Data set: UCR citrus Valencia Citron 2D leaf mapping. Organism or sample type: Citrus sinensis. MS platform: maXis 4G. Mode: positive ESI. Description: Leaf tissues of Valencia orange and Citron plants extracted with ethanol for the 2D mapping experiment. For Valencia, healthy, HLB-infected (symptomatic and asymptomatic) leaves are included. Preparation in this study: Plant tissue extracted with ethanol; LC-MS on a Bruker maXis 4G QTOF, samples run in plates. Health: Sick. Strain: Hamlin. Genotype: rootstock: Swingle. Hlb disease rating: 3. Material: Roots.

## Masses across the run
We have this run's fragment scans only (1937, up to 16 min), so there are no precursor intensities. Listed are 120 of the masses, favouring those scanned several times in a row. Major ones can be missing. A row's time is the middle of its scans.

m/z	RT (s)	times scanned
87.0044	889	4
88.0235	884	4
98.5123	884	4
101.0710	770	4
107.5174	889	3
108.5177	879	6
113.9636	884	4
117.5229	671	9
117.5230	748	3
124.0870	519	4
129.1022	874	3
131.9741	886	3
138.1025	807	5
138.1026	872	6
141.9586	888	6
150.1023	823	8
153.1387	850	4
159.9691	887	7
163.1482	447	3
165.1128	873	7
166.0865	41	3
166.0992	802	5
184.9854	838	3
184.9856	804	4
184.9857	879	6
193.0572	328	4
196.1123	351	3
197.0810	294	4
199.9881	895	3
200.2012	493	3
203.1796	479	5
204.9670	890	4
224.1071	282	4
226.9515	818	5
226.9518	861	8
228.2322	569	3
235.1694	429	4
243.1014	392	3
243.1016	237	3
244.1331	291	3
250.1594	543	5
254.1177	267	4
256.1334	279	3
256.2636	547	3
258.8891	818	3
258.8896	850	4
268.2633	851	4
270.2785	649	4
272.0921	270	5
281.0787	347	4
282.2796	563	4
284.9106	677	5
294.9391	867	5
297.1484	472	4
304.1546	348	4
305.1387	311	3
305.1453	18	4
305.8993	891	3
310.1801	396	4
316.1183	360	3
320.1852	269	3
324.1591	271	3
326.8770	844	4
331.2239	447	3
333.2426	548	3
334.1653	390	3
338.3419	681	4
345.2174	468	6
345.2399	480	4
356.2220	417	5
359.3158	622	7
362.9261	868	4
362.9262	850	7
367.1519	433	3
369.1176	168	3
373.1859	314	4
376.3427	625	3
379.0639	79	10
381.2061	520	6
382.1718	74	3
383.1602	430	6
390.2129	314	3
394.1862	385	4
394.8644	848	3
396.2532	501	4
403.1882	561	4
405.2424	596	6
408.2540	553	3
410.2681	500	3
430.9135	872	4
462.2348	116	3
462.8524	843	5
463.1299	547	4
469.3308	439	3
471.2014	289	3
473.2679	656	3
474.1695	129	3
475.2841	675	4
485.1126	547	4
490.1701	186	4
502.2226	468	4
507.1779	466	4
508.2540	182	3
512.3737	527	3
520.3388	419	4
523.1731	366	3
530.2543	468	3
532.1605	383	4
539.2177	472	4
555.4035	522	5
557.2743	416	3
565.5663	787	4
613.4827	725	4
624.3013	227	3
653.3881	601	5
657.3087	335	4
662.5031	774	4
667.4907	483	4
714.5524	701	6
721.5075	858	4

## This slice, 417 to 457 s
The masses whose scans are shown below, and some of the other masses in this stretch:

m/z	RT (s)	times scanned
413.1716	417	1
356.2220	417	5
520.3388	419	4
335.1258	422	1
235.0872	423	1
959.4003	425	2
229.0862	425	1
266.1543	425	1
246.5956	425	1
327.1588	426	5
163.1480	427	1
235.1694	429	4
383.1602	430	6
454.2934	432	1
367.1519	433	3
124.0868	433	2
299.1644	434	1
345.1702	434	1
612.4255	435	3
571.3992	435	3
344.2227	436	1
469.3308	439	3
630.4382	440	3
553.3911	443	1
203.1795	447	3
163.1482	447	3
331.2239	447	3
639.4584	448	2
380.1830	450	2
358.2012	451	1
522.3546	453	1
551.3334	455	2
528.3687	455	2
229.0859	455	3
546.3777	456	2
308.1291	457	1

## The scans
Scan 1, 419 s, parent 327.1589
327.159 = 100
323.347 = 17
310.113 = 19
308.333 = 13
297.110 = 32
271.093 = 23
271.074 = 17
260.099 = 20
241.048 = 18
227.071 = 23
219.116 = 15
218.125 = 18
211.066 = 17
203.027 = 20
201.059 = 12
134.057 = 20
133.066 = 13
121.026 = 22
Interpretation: Best ion formula, uncertain: C20H23O4+.

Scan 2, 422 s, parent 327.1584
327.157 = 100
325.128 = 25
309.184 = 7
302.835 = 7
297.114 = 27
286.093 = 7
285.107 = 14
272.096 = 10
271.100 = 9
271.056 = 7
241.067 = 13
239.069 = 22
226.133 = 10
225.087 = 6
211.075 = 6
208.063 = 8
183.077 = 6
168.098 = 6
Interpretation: Best ion formula, uncertain: C20H23O4+.

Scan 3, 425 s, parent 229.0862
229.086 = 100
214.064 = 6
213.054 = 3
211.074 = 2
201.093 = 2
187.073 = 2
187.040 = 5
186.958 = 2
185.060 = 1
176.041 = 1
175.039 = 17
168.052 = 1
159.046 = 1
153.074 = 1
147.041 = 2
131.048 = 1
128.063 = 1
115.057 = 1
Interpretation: C14H13O3+; most likely C14H12O3 as [M+H]+. No structure assigned. Confidence 0.91.
Fragment ions: 229.086 C14H13O3+ (precursor); 213.054 C13H9O3+ (CH4 lost); 211.074 C14H11O2+ (H2O lost); 187.040 C11H7O3+ (C3H6 lost); 185.060 C12H9O2+ (C2H4O lost); 175.039 C10H7O3+ (C4H6 lost); 131.048 C9H7O+ (C5H6O2 lost)
Ranked candidates for C14H12O3 [M+H]+: 18% Seselin, CC1(C)C=Cc2c(ccc3ccc(=O)oc23)O1; 11% Xanthyletin, CC1(C)C=Cc2cc3ccc(=O)oc3cc2O1; 71% none of these

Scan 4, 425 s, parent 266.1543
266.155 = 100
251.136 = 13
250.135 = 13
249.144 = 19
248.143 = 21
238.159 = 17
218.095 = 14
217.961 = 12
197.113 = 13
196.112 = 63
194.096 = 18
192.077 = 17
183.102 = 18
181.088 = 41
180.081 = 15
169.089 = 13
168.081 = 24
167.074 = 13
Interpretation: C18H20NO+; most likely C18H19NO as [M+H]+. No structure assigned. A better scan would help confirm this. Confidence 0.74.
Fragment ions: 266.155 C18H20NO+ (precursor); 248.143 C18H18N+ (H2O lost); 238.159 C17H20N+ (CO lost); 218.095 C16H12N+; 196.112 C14H14N+ (C4H6O lost); 194.096 C14H12N+ (C4H8O lost); 180.081 C13H10N+ (C5H10O lost); 168.081 C12H10N+ (C6H10O lost)

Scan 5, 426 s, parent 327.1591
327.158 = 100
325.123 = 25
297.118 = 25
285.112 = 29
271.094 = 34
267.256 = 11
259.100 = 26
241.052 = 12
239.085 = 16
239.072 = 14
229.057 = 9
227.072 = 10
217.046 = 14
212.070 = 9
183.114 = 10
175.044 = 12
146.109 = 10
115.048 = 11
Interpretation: Best ion formula, uncertain: C20H23O4+.

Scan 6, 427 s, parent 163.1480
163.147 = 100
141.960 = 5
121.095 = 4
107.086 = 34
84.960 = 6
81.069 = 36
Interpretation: Ion formula C12H19+; adduct and structure open. Confidence 0.99.
Fragment ions: 163.147 C12H19+ (precursor); 107.086 C8H11+ (C4H8 lost); 81.069 C6H9+ (C6H10 lost)

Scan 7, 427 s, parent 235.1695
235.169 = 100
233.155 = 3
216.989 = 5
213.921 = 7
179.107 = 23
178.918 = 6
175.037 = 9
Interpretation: Best ion formula, uncertain: C15H23O2+.

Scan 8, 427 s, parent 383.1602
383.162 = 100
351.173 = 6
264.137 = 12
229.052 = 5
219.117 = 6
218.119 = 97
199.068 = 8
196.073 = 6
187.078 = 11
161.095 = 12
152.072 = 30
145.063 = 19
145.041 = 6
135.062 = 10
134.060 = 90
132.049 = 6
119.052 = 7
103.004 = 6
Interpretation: C21H23N2O5+; most likely C21H22N2O5 as [M+H]+. No structure assigned. Confidence 0.90.
Fragment ions: 383.162 C21H23N2O5+ (precursor); 264.137 C18H18NO+ (C3H5NO4 lost); 219.117 C17H15+ (C4H8N2O5 lost); 218.119 C13H16NO2+ (C8H7NO3 lost); 161.095 C11H13O+; 152.072 C8H10NO2+; 145.063 C10H9O+; 134.060 C8H8NO+

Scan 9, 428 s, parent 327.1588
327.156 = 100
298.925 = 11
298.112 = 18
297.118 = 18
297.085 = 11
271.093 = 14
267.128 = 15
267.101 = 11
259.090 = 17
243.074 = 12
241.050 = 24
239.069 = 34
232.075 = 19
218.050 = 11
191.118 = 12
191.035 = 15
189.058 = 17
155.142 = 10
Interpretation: Best ion formula, uncertain: C20H23O4+.

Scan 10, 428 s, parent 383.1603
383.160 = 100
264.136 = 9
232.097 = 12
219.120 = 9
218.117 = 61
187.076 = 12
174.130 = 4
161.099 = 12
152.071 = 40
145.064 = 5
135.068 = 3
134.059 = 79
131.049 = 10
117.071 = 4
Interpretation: C21H23N2O5+; most likely C21H22N2O5 as [M+H]+. No structure assigned. Confidence 0.92.
Fragment ions: 383.160 C21H23N2O5+ (precursor); 232.097 C13H14NO3+ (C8H9NO2 lost); 218.117 C13H16NO2+ (C8H7NO3 lost); 187.076 C12H11O2+ (C9H12N2O3 lost); 152.071 C8H10NO2+; 145.064 C10H9O+; 134.059 C8H8NO+; 131.049 C9H7O+; 117.071 C9H9+

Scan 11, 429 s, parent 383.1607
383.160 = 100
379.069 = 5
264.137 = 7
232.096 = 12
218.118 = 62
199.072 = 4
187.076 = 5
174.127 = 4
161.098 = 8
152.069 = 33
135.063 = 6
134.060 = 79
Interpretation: C21H23N2O5+; most likely C21H22N2O5 as [M+H]+. No structure assigned. Confidence 0.92.
Fragment ions: 383.160 C21H23N2O5+ (precursor); 264.137 C18H18NO+ (C3H5NO4 lost); 232.096 C13H14NO3+ (C8H9NO2 lost); 218.118 C13H16NO2+ (C8H7NO3 lost); 199.072 C8H11N2O4+ (C13H12O lost); 187.076 C12H11O2+ (C9H12N2O3 lost); 174.127 C12H16N+; 134.060 C8H8NO+

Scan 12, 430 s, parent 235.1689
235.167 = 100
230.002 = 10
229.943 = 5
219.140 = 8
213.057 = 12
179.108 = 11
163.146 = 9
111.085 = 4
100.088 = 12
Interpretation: Best ion formula, uncertain: C15H23O2+. A better scan would help confirm this.

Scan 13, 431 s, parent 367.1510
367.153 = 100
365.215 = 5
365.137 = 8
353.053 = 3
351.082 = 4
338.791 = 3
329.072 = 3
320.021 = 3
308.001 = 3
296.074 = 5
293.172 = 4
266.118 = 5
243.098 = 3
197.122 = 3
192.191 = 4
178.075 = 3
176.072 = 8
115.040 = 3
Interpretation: Best ion formula, uncertain: C20H24NaO5+. A better scan would help confirm this.

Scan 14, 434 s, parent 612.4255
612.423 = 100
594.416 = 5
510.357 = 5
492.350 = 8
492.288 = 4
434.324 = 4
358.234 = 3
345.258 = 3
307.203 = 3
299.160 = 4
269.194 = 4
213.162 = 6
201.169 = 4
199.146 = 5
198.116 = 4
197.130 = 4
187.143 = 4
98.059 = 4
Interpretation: Best ion formula, uncertain: C37H58NO6+. Confidence 0.60.
Fragment ions: 612.423 C37H58NO6+ (precursor); 594.416 C37H56NO5+ (H2O lost); 510.357 C32H48NO4+ (C5H10O2 lost); 492.350 C32H46NO3+ (C5H12O3 lost); 434.324 C26H44NO4+ (C11H14O2 lost); 345.258 C26H33+; 307.203 C22H27O+; 213.162 C16H21+; 199.146 C15H19+; 98.059 C5H8NO+

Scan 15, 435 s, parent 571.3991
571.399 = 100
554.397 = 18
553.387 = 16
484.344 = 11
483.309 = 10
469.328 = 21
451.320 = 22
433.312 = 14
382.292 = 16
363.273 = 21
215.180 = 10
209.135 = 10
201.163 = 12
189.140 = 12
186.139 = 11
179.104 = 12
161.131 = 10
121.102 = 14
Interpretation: Best ion formula, uncertain: C35H55O6+. Confidence 0.83.
Fragment ions: 571.399 C35H55O6+ (precursor); 553.387 C35H53O5+ (H2O lost); 483.309 C30H43O5+ (C5H12O lost); 469.328 C30H45O4+ (C5H10O2 lost); 451.320 C30H43O3+ (C5H12O3 lost); 363.273 C19H39O6+; 215.180 C16H23+; 201.163 C15H21+; 121.102 C9H13+

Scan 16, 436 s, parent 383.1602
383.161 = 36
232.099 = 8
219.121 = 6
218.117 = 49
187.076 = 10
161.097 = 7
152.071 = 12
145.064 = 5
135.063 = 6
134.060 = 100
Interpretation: C21H23N2O5+; most likely C21H22N2O5 as [M+H]+. No structure assigned. Confidence 0.95.
Fragment ions: 383.161 C21H23N2O5+ (precursor); 218.117 C13H16NO2+ (C8H7NO3 lost); 187.076 C12H11O2+ (C9H12N2O3 lost); 161.097 C11H13O+; 152.071 C8H10NO2+; 145.064 C10H9O+; 134.060 C8H8NO+

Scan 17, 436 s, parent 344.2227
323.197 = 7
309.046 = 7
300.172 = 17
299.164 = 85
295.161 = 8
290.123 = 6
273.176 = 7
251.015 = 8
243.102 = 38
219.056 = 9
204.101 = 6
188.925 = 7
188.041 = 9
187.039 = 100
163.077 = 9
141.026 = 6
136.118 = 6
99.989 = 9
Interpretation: Best ion formula, uncertain: C21H30NO3+. Confidence 0.82.
Fragment ions: 299.164 C19H23O3+ (C2H7N lost); 243.102 C15H15O3+ (C6H15N lost); 204.101 C12H14NO2+ (C9H16O lost); 187.039 C11H7O3+ (C10H23N lost)

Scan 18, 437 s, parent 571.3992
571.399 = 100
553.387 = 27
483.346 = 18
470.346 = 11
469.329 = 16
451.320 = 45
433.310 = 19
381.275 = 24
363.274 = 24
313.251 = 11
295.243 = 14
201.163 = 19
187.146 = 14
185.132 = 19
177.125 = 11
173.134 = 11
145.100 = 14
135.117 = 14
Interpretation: Ion formula C35H55O6+; adduct and structure open. Confidence 0.99.
Fragment ions: 571.399 C35H55O6+ (precursor); 553.387 C35H53O5+ (H2O lost); 483.346 C31H47O4+ (C4H8O2 lost); 469.329 C30H45O4+ (C5H10O2 lost); 451.320 C30H43O3+ (C5H12O3 lost); 363.274 C19H39O6+; 313.251 C22H33O+; 295.243 C22H31+; 201.163 C15H21+; 187.146 C14H19+; 185.132 C14H17+; 145.100 C11H13+; 135.117 C10H15+

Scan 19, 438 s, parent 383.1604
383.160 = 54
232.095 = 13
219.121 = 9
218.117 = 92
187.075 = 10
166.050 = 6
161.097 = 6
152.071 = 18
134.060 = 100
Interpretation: C21H23N2O5+; most likely C21H22N2O5 as [M+H]+. No structure assigned. Confidence 0.95.
Fragment ions: 383.160 C21H23N2O5+ (precursor); 232.095 C13H14NO3+ (C8H9NO2 lost); 218.117 C13H16NO2+ (C8H7NO3 lost); 187.075 C12H11O2+ (C9H12N2O3 lost); 166.050 C8H8NO3+; 161.097 C11H13O+; 152.071 C8H10NO2+; 134.060 C8H8NO+

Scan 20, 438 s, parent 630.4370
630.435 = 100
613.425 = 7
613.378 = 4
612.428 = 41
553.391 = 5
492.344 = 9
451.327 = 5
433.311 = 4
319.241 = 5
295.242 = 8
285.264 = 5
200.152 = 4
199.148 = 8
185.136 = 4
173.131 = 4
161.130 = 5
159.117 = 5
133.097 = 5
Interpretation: Best ion formula, uncertain: C37H60NO7+. This ion alone may not settle the call. Confidence 0.60.
Fragment ions: 630.435 C37H60NO7+ (precursor); 612.428 C37H58NO6+ (H2O lost); 553.391 C35H53O5+ (C2H7NO2 lost); 319.241 C24H31+; 295.242 C22H31+; 199.148 C15H19+; 159.117 C12H15+

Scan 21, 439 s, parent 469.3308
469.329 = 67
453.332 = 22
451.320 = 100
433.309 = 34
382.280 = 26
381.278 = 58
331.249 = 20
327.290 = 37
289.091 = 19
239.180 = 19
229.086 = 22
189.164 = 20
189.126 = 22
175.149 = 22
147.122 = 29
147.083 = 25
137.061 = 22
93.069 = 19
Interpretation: Ion formula C30H45O4+; adduct and structure open. Much of the strong signal is not assigned to this ion.

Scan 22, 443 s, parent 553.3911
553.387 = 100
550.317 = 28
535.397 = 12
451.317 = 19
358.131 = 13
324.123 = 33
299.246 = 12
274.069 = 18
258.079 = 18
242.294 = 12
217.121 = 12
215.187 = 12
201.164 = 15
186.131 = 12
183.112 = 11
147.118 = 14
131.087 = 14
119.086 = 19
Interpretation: Best ion formula, uncertain: C35H53O5+. A better scan would help confirm this.

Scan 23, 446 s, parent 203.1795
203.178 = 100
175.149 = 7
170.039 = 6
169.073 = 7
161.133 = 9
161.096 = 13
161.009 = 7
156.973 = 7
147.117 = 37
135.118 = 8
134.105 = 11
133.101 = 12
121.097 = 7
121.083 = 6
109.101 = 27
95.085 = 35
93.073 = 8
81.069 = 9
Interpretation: Ion formula C15H23+; adduct and structure open. Confidence 0.99.
Fragment ions: 203.178 C15H23+ (precursor); 175.149 C13H19+ (C2H4 lost); 161.133 C12H17+ (C3H6 lost); 147.117 C11H15+ (C4H8 lost); 135.118 C10H15+ (C5H8 lost); 133.101 C10H13+ (C5H10 lost); 109.101 C8H13+ (C7H10 lost); 95.085 C7H11+ (C8H12 lost); 81.069 C6H9+ (C9H14 lost)

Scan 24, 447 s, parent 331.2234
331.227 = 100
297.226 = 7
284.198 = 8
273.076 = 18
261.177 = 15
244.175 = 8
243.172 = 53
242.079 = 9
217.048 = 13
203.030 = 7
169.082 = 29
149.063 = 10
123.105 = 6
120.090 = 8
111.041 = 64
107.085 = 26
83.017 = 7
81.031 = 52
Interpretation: Best ion formula, uncertain: C19H32NaO3+. A better scan would help confirm this. Confidence 0.69.
Fragment ions: 331.227 C19H32NaO3+ (precursor); 169.082 C7H14NaO3+ (C12H18 lost); 111.041 C4H8NaO2+; 107.085 C8H11+; 81.031 C3H6NaO+
Ranked candidates for C19H32O3 [M+Na]+: 14% CC1=CC2C(CC1OC(=O)C(C)C)C(C)CCC2C(C)(C)O; 86% none of these

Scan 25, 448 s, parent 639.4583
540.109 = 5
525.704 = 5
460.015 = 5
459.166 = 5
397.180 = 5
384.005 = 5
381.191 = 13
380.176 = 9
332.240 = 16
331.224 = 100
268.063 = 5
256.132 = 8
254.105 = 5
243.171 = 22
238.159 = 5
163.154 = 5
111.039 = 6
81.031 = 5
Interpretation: Best ion formula, uncertain: C38H64NaO6+. This ion alone may not settle the call. Confidence 0.65.
Fragment ions: 243.171 C15H24NaO+; 81.031 C3H6NaO+

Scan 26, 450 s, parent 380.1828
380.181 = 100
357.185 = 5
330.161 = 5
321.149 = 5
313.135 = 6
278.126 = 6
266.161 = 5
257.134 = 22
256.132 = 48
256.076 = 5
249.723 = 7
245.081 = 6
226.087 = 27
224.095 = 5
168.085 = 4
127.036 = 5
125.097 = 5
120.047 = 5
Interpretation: Best ion formula, uncertain: C21H27NNaO4+. A better scan would help confirm this. Confidence 0.72.
Fragment ions: 380.181 C21H27NNaO4+ (precursor); 245.081 C14H13O4+ (C7H14NNa lost); 226.087 C14H12NO2+ (C7H15NaO2 lost); 127.036 C4H8NaO3+; 125.097 C8H13O+

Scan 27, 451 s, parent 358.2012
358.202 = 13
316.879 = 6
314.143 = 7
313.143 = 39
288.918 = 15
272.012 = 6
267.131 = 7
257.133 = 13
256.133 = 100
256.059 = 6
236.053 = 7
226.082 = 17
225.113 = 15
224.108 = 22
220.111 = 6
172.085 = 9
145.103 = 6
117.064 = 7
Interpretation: Best ion formula, uncertain: C21H28NO4+. Confidence 0.87.
Fragment ions: 358.202 C21H28NO4+ (precursor); 313.143 C19H21O4+ (C2H7N lost); 257.133 C20H17+; 256.133 C16H18NO2+ (C5H10O2 lost); 225.113 C12H17O4+ (C9H11N lost); 224.108 C15H14NO+ (C6H14O3 lost)

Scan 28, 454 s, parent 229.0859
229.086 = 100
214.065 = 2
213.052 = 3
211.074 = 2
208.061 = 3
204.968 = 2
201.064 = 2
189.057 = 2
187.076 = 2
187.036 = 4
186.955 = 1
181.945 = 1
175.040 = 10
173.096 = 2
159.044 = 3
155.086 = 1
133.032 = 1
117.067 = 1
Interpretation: Ion formula C14H13O3+; adduct and structure open. Confidence 0.99.
Fragment ions: 229.086 C14H13O3+ (precursor); 213.052 C13H9O3+ (CH4 lost); 211.074 C14H11O2+ (H2O lost); 187.076 C12H11O2+ (C2H2O lost); 175.040 C10H7O3+ (C4H6 lost); 173.096 C12H13O+ (C2O2 lost); 159.044 C10H7O2+ (C4H6O lost); 155.086 C12H11+ (C2H2O3 lost)
Ranked candidates: 18% Seselin, CC1(C)C=Cc2c(ccc3ccc(=O)oc23)O1 as [M+H]+; 4% Marmesin, CC(C)(O)C1Cc2cc3ccc(=O)oc3cc2O1 as [M+H-H2O]+; 78% none of these

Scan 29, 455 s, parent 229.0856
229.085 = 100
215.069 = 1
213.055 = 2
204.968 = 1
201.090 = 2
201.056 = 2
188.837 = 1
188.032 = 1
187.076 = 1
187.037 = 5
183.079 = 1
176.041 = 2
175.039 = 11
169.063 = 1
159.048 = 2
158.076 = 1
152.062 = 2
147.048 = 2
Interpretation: C14H13O3+; most likely C14H12O3 as [M+H]+. No structure assigned. Confidence 0.92.
Fragment ions: 229.085 C14H13O3+ (precursor); 215.069 C13H11O3+ (CH2 lost); 213.055 C13H9O3+ (CH4 lost); 201.090 C13H13O2+ (CO lost); 201.056 C12H9O3+ (C2H4 lost); 187.076 C12H11O2+ (C2H2O lost); 187.037 C11H7O3+ (C3H6 lost); 183.079 C13H11O+ (CH2O2 lost); 175.039 C10H7O3+ (C4H6 lost)
Ranked candidates for C14H12O3 [M+H]+: 18% Seselin, CC1(C)C=Cc2c(ccc3ccc(=O)oc23)O1; 11% Xanthyletin, CC1(C)C=Cc2cc3ccc(=O)oc3cc2O1; 71% none of these

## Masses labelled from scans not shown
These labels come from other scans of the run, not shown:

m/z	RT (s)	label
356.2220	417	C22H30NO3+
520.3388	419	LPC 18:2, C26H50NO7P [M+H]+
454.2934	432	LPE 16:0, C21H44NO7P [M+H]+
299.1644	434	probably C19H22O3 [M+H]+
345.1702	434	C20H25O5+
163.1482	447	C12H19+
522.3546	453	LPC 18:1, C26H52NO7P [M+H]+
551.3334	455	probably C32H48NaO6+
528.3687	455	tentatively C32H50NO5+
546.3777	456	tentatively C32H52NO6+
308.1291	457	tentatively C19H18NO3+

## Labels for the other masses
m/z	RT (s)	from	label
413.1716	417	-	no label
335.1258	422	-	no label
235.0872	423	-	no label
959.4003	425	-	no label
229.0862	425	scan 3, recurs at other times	probably C14H12O3 [M+H]+ (perhaps background, or a peak's tail)
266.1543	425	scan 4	probably C18H19NO [M+H]+
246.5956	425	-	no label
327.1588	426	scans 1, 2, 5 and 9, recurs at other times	tentatively C20H23O4+ (perhaps background, or a peak's tail)
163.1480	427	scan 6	C12H19+
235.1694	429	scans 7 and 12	tentatively C15H23O2+
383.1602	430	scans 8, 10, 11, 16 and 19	probably C21H22N2O5 [M+H]+
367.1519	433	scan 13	tentatively C20H24NaO5+
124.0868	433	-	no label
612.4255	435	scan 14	tentatively C37H58NO6+
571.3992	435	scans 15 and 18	tentatively C35H55O6+
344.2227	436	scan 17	tentatively C21H30NO3+
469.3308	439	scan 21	probably C30H45O4+ (the spectrum may be mixed)
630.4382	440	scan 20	tentatively C37H60NO7+
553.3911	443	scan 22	tentatively C35H53O5+
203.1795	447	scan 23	C15H23+
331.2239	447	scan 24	tentatively C19H32NaO3+
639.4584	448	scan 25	tentatively C38H64NaO6+
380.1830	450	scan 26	tentatively C21H27NNaO4+
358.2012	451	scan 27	tentatively C21H28NO4+
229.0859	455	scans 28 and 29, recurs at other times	probably C14H12O3 [M+H]+ (perhaps background, or a peak's tail)